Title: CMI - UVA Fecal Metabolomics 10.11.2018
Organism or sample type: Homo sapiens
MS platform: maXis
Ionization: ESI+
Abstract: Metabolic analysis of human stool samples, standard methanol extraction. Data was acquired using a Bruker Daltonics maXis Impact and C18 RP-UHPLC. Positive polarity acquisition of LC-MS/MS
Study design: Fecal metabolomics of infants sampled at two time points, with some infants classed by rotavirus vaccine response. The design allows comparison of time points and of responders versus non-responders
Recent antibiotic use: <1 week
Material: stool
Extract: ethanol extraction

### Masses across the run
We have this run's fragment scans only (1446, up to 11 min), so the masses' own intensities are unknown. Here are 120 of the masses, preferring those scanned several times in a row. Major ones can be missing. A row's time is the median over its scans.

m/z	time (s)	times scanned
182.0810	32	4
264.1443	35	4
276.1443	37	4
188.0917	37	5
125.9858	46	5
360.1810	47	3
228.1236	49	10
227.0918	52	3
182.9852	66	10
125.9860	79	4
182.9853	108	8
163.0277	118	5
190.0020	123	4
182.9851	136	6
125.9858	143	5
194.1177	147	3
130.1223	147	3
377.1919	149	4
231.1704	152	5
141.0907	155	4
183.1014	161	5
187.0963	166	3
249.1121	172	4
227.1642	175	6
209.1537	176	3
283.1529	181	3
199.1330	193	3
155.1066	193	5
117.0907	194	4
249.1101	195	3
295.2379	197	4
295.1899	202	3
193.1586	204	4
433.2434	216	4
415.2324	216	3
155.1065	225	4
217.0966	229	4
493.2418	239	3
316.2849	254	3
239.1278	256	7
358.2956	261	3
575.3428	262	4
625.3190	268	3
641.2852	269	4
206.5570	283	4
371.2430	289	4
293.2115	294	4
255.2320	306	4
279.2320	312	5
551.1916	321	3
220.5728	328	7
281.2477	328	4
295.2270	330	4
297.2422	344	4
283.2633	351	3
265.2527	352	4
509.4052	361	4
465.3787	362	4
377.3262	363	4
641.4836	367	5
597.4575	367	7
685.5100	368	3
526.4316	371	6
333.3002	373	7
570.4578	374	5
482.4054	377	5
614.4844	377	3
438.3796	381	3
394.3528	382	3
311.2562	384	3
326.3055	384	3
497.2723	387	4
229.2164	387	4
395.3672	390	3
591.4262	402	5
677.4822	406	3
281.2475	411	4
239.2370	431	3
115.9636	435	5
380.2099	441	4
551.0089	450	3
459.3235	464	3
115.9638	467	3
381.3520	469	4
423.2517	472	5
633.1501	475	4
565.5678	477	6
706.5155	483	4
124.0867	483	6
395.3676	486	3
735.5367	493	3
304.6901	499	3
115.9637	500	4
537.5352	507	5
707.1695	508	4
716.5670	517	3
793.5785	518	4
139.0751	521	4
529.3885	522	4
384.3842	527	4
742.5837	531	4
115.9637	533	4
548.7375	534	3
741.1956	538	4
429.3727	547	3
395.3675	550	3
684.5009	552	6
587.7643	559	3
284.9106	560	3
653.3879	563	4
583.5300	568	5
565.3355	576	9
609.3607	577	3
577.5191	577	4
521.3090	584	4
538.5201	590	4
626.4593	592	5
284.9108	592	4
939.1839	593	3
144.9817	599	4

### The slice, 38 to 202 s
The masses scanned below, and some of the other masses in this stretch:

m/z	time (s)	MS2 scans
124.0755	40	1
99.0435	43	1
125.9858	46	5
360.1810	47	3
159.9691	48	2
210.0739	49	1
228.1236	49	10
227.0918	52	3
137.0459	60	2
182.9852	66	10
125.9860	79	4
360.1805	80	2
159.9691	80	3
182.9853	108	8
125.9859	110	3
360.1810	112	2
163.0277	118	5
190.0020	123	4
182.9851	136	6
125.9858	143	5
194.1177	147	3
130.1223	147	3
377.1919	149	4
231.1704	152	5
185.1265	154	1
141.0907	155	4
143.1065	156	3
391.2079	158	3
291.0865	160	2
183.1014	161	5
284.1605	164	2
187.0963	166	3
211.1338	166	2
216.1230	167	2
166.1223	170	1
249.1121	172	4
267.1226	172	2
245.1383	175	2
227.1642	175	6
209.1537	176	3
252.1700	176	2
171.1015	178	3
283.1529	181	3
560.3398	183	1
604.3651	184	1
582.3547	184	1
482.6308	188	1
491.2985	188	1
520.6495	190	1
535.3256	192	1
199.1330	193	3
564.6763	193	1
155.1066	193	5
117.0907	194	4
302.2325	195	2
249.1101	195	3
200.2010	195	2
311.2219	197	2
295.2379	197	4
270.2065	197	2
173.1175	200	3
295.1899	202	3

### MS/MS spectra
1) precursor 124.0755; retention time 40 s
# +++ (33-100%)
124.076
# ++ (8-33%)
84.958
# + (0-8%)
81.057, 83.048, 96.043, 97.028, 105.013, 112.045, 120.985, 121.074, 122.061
The ion is C7H10NO+. A better scan would help confirm this.

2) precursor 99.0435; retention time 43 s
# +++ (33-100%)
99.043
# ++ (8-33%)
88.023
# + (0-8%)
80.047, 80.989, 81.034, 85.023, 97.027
Neutral losses: H2O to 81.034. By mass alone: 81.034 C5H5O+.

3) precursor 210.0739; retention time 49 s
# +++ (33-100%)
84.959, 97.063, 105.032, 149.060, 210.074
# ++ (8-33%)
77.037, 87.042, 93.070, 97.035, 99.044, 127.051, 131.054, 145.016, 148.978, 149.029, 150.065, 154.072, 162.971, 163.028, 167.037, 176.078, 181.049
By mass alone: 99.044 C5H7O2+.

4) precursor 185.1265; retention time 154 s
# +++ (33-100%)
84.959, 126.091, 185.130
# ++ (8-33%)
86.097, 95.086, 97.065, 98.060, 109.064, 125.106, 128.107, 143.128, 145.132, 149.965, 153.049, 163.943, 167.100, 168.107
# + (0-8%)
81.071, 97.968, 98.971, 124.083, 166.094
By mass alone: 143.128 C6H15N4+, 126.091 C7H12NO+, 95.086 C7H11+.

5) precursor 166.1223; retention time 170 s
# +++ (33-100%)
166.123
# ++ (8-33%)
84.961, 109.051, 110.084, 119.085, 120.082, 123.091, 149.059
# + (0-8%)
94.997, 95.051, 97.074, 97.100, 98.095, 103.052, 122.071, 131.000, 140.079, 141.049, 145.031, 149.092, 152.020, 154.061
By mass alone: 122.071 C6H8N3+, 109.051 C4H5N4+.

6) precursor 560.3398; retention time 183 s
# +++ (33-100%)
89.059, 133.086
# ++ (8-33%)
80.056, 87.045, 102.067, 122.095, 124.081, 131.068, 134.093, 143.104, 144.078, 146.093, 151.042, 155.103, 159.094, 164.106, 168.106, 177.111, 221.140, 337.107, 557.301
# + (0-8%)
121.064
By mass alone: 121.064 C8H9O+, 89.059 C4H9O2+.

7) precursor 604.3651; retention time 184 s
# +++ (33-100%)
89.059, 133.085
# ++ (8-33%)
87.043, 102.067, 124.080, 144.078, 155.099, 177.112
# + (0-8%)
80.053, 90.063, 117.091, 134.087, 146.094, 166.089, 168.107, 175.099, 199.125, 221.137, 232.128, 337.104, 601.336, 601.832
By mass alone: 133.085 C6H13O3+, 89.059 C4H9O2+, 87.043 C4H7O2+. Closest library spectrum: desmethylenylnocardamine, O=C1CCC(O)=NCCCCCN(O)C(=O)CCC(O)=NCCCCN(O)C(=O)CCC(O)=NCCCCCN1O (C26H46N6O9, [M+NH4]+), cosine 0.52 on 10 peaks; too weak to name it.

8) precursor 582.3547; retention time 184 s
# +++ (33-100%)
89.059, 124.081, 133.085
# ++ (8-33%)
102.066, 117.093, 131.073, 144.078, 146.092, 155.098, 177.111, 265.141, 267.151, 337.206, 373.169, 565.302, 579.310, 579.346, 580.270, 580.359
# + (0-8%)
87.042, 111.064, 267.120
By mass alone: 146.092 C5H12N3O2+, 102.066 C3H8N3O+, 89.059 C4H9O2+.

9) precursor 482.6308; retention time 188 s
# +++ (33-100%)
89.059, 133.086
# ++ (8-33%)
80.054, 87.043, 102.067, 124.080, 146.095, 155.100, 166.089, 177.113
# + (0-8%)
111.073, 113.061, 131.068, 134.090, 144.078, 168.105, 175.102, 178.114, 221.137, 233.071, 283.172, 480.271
By mass alone: 133.086 C6H13O3+, 89.059 C4H9O2+.

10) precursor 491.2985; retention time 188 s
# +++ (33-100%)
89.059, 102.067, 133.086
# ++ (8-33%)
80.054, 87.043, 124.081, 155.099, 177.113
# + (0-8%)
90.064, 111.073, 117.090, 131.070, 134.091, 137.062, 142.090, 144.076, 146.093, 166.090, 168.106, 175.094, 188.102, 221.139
By mass alone: 144.076 C5H10N3O2+, 133.086 C6H13O3+, 89.059 C4H9O2+.

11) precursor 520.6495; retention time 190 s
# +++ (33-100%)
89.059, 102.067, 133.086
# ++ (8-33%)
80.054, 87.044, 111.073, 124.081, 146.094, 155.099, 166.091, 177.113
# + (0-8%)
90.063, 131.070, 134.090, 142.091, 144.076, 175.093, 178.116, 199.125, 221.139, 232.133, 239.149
By mass alone: 133.086 C6H13O3+, 131.070 C6H11O3+, 89.059 C4H9O2+, 87.044 C4H7O2+.

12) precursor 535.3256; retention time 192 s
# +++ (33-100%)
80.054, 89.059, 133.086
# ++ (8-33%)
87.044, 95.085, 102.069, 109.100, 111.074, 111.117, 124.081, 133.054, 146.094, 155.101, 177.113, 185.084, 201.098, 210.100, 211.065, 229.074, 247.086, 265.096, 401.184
By mass alone: 111.117 C8H15+, 95.085 C7H11+, 89.059 C4H9O2+, 87.044 C4H7O2+.

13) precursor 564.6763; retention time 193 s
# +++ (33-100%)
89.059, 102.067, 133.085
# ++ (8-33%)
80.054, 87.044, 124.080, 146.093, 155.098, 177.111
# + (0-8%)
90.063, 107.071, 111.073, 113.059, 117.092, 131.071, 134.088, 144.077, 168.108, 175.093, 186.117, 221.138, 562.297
By mass alone: 133.085 C6H13O3+, 89.059 C4H9O2+, 87.044 C4H7O2+.

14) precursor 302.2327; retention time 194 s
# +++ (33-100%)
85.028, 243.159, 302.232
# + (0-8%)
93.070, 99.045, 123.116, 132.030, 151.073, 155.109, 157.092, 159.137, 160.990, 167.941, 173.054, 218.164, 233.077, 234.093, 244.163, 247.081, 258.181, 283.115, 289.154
The ion is C16H32NO4+. Likely class: Fatty Acyls.
Peak formulas, by exact mass: 85.028 C4H5O2+; 93.070 C7H9+; 123.116 C9H15+; 132.030 C4H6NO4+; 159.137 C9H19O2+; 243.159 C13H23O4+; 302.232 precursor

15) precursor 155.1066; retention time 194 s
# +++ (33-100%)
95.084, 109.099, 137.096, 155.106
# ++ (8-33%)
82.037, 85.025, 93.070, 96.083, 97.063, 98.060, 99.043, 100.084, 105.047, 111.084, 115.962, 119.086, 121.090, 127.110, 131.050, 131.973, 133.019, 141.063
The ion is C9H15O2+.
Structure candidates for C9H14O2 [M+H]+, most likely first: Octahydrocoumarin, trans-(-)-, O=C1CCC2CCCCC2O1: 0.09; 5-cyclopentyloxolan-2-one, O=C1CCC(C2CCCC2)O1: 0.07; 5-(1-methylcyclobutyl)oxolan-2-one, CC1(C2CCC(=O)O2)CCC1: 0.05; not listed: 0.79
Peak formulas, by exact mass: 93.070 C7H9+; 95.084 C7H11+; 99.043 C5H7O2+; 137.096 C9H13O+; 155.106 precursor

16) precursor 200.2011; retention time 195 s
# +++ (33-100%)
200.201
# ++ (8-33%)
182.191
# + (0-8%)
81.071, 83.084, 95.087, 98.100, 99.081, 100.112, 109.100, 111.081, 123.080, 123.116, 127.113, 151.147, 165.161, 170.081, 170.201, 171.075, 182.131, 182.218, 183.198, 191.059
The ion is C12H26NO+.
Peak formulas, by exact mass: 99.081 C6H11O+; 100.112 C6H14N+; 109.100 C8H13+; 123.116 C9H15+; 182.191 C12H24N+; 200.201 precursor

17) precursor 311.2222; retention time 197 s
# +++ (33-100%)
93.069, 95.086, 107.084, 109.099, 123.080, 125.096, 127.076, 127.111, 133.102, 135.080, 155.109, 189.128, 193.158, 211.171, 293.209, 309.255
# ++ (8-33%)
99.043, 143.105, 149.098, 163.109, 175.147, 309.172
The ion is C18H31O4+. A better scan would help confirm this.
Peak formulas, by exact mass: 93.069 C7H9+; 95.086 C7H11+; 99.043 C5H7O2+; 107.084 C8H11+; 123.080 C8H11O+; 125.096 C8H13O+; 127.076 C7H11O2+; 127.111 C8H15O+; 133.102 C10H13+; 135.080 C9H11O+; 143.105 C8H15O2+; 175.147 C13H19+; 193.158 C13H21O+

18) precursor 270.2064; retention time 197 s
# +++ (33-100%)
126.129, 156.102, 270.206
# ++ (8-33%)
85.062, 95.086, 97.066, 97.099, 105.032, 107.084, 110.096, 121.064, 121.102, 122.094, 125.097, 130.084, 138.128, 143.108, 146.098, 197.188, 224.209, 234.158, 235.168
Likely formula C15H27NO3 ([M+H]+, ion C15H28NO3+).

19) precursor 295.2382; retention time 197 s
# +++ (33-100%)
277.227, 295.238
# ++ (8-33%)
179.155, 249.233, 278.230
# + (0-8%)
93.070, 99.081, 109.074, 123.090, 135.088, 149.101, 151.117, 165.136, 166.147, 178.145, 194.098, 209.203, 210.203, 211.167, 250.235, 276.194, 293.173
Likely formula C17H30N2O2 ([M+H]+, ion C17H31N2O2+).
Peak formulas, by exact mass: 93.070 C7H9+; 99.081 C6H11O+; 179.155 C11H19N2+; 277.227 C17H29N2O+; 295.238 precursor

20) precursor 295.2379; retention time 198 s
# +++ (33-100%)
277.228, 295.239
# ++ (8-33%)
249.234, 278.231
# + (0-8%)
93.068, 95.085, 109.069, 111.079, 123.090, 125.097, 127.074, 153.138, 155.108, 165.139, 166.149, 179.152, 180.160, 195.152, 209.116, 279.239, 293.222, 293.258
Likely formula C17H30N2O2 ([M+H]+, ion C17H31N2O2+).

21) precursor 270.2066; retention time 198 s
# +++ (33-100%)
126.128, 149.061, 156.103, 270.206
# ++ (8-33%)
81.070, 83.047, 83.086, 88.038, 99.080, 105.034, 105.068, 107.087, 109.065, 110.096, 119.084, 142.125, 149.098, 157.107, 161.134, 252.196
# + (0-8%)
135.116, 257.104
Likely formula C15H27NO3 ([M+H]+, ion C15H28NO3+).

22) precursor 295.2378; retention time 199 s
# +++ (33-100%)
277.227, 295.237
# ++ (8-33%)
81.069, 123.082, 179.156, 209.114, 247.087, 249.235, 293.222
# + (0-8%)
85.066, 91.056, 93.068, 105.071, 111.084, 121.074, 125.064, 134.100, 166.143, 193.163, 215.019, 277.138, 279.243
The ion is C17H31N2O2+.

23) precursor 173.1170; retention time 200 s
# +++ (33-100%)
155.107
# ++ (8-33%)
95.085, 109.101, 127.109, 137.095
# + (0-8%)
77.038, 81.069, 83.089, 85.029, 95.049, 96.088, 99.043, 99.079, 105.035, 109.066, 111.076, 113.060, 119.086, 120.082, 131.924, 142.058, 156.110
Likely formula C9H16O3 ([M+H]+, ion C9H17O3+).
Structure candidates for C9H16O3 [M+H]+, most likely first: 4-oxononanoic acid, CCCCCC(=O)CCC(=O)O: 0.20; 6-(2-hydroxybutyl)oxan-2-one, CCC(O)CC1CCCC(=O)O1: 0.06; not listed: 0.74
Peak formulas, by exact mass: 85.029 C4H5O2+; 95.085 C7H11+; 99.043 C5H7O2+; 109.101 C8H13+; 119.086 C9H11+; 137.095 C9H13O+; 155.107 C9H15O2+

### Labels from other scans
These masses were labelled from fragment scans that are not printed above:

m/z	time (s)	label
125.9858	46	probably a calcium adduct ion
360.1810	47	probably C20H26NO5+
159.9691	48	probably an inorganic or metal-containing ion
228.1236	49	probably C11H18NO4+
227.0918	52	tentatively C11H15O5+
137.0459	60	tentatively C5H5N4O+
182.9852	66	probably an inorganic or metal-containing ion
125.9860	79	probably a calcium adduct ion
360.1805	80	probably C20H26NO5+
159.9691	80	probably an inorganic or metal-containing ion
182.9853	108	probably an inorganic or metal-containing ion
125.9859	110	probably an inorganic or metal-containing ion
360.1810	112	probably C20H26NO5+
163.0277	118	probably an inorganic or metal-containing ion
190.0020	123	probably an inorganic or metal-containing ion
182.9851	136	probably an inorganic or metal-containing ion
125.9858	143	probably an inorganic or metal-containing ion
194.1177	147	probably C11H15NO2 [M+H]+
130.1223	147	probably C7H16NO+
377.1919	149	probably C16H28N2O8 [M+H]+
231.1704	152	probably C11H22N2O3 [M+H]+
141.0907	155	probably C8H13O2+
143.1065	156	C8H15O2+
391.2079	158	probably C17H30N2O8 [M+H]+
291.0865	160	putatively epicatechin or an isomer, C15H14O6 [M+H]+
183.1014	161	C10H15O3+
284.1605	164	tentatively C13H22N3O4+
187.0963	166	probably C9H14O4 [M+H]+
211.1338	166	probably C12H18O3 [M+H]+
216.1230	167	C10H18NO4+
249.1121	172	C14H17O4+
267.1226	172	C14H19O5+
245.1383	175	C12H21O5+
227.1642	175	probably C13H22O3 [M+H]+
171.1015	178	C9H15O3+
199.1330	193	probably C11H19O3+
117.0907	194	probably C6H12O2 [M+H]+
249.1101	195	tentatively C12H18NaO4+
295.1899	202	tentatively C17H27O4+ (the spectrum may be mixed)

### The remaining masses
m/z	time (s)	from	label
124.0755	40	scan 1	probably C7H10NO+
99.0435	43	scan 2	not assigned
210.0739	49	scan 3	not assigned
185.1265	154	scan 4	not assigned
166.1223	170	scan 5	not assigned
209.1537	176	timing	probably [M+H-H2O]+ of the molecule that gives 227.1642 (C13H22O3)
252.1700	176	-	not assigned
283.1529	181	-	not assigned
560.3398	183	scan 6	not assigned
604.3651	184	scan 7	not assigned
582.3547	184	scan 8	not assigned
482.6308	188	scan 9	not assigned
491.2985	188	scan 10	not assigned
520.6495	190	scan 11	not assigned
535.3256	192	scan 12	not assigned
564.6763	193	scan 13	not assigned
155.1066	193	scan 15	C9H15O2+
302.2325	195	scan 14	C16H32NO4+
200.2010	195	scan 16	C12H26NO+
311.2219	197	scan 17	probably C18H31O4+
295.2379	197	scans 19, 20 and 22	probably C17H30N2O2 [M+H]+
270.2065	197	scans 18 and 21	probably C15H27NO3 [M+H]+
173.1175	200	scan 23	probably C9H16O3 [M+H]+

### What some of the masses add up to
- At 175 s, 2 masses probably come from one molecule, C13H22O3: 227.1642 [M+H]+ and 209.1537 [M+H-H2O]+.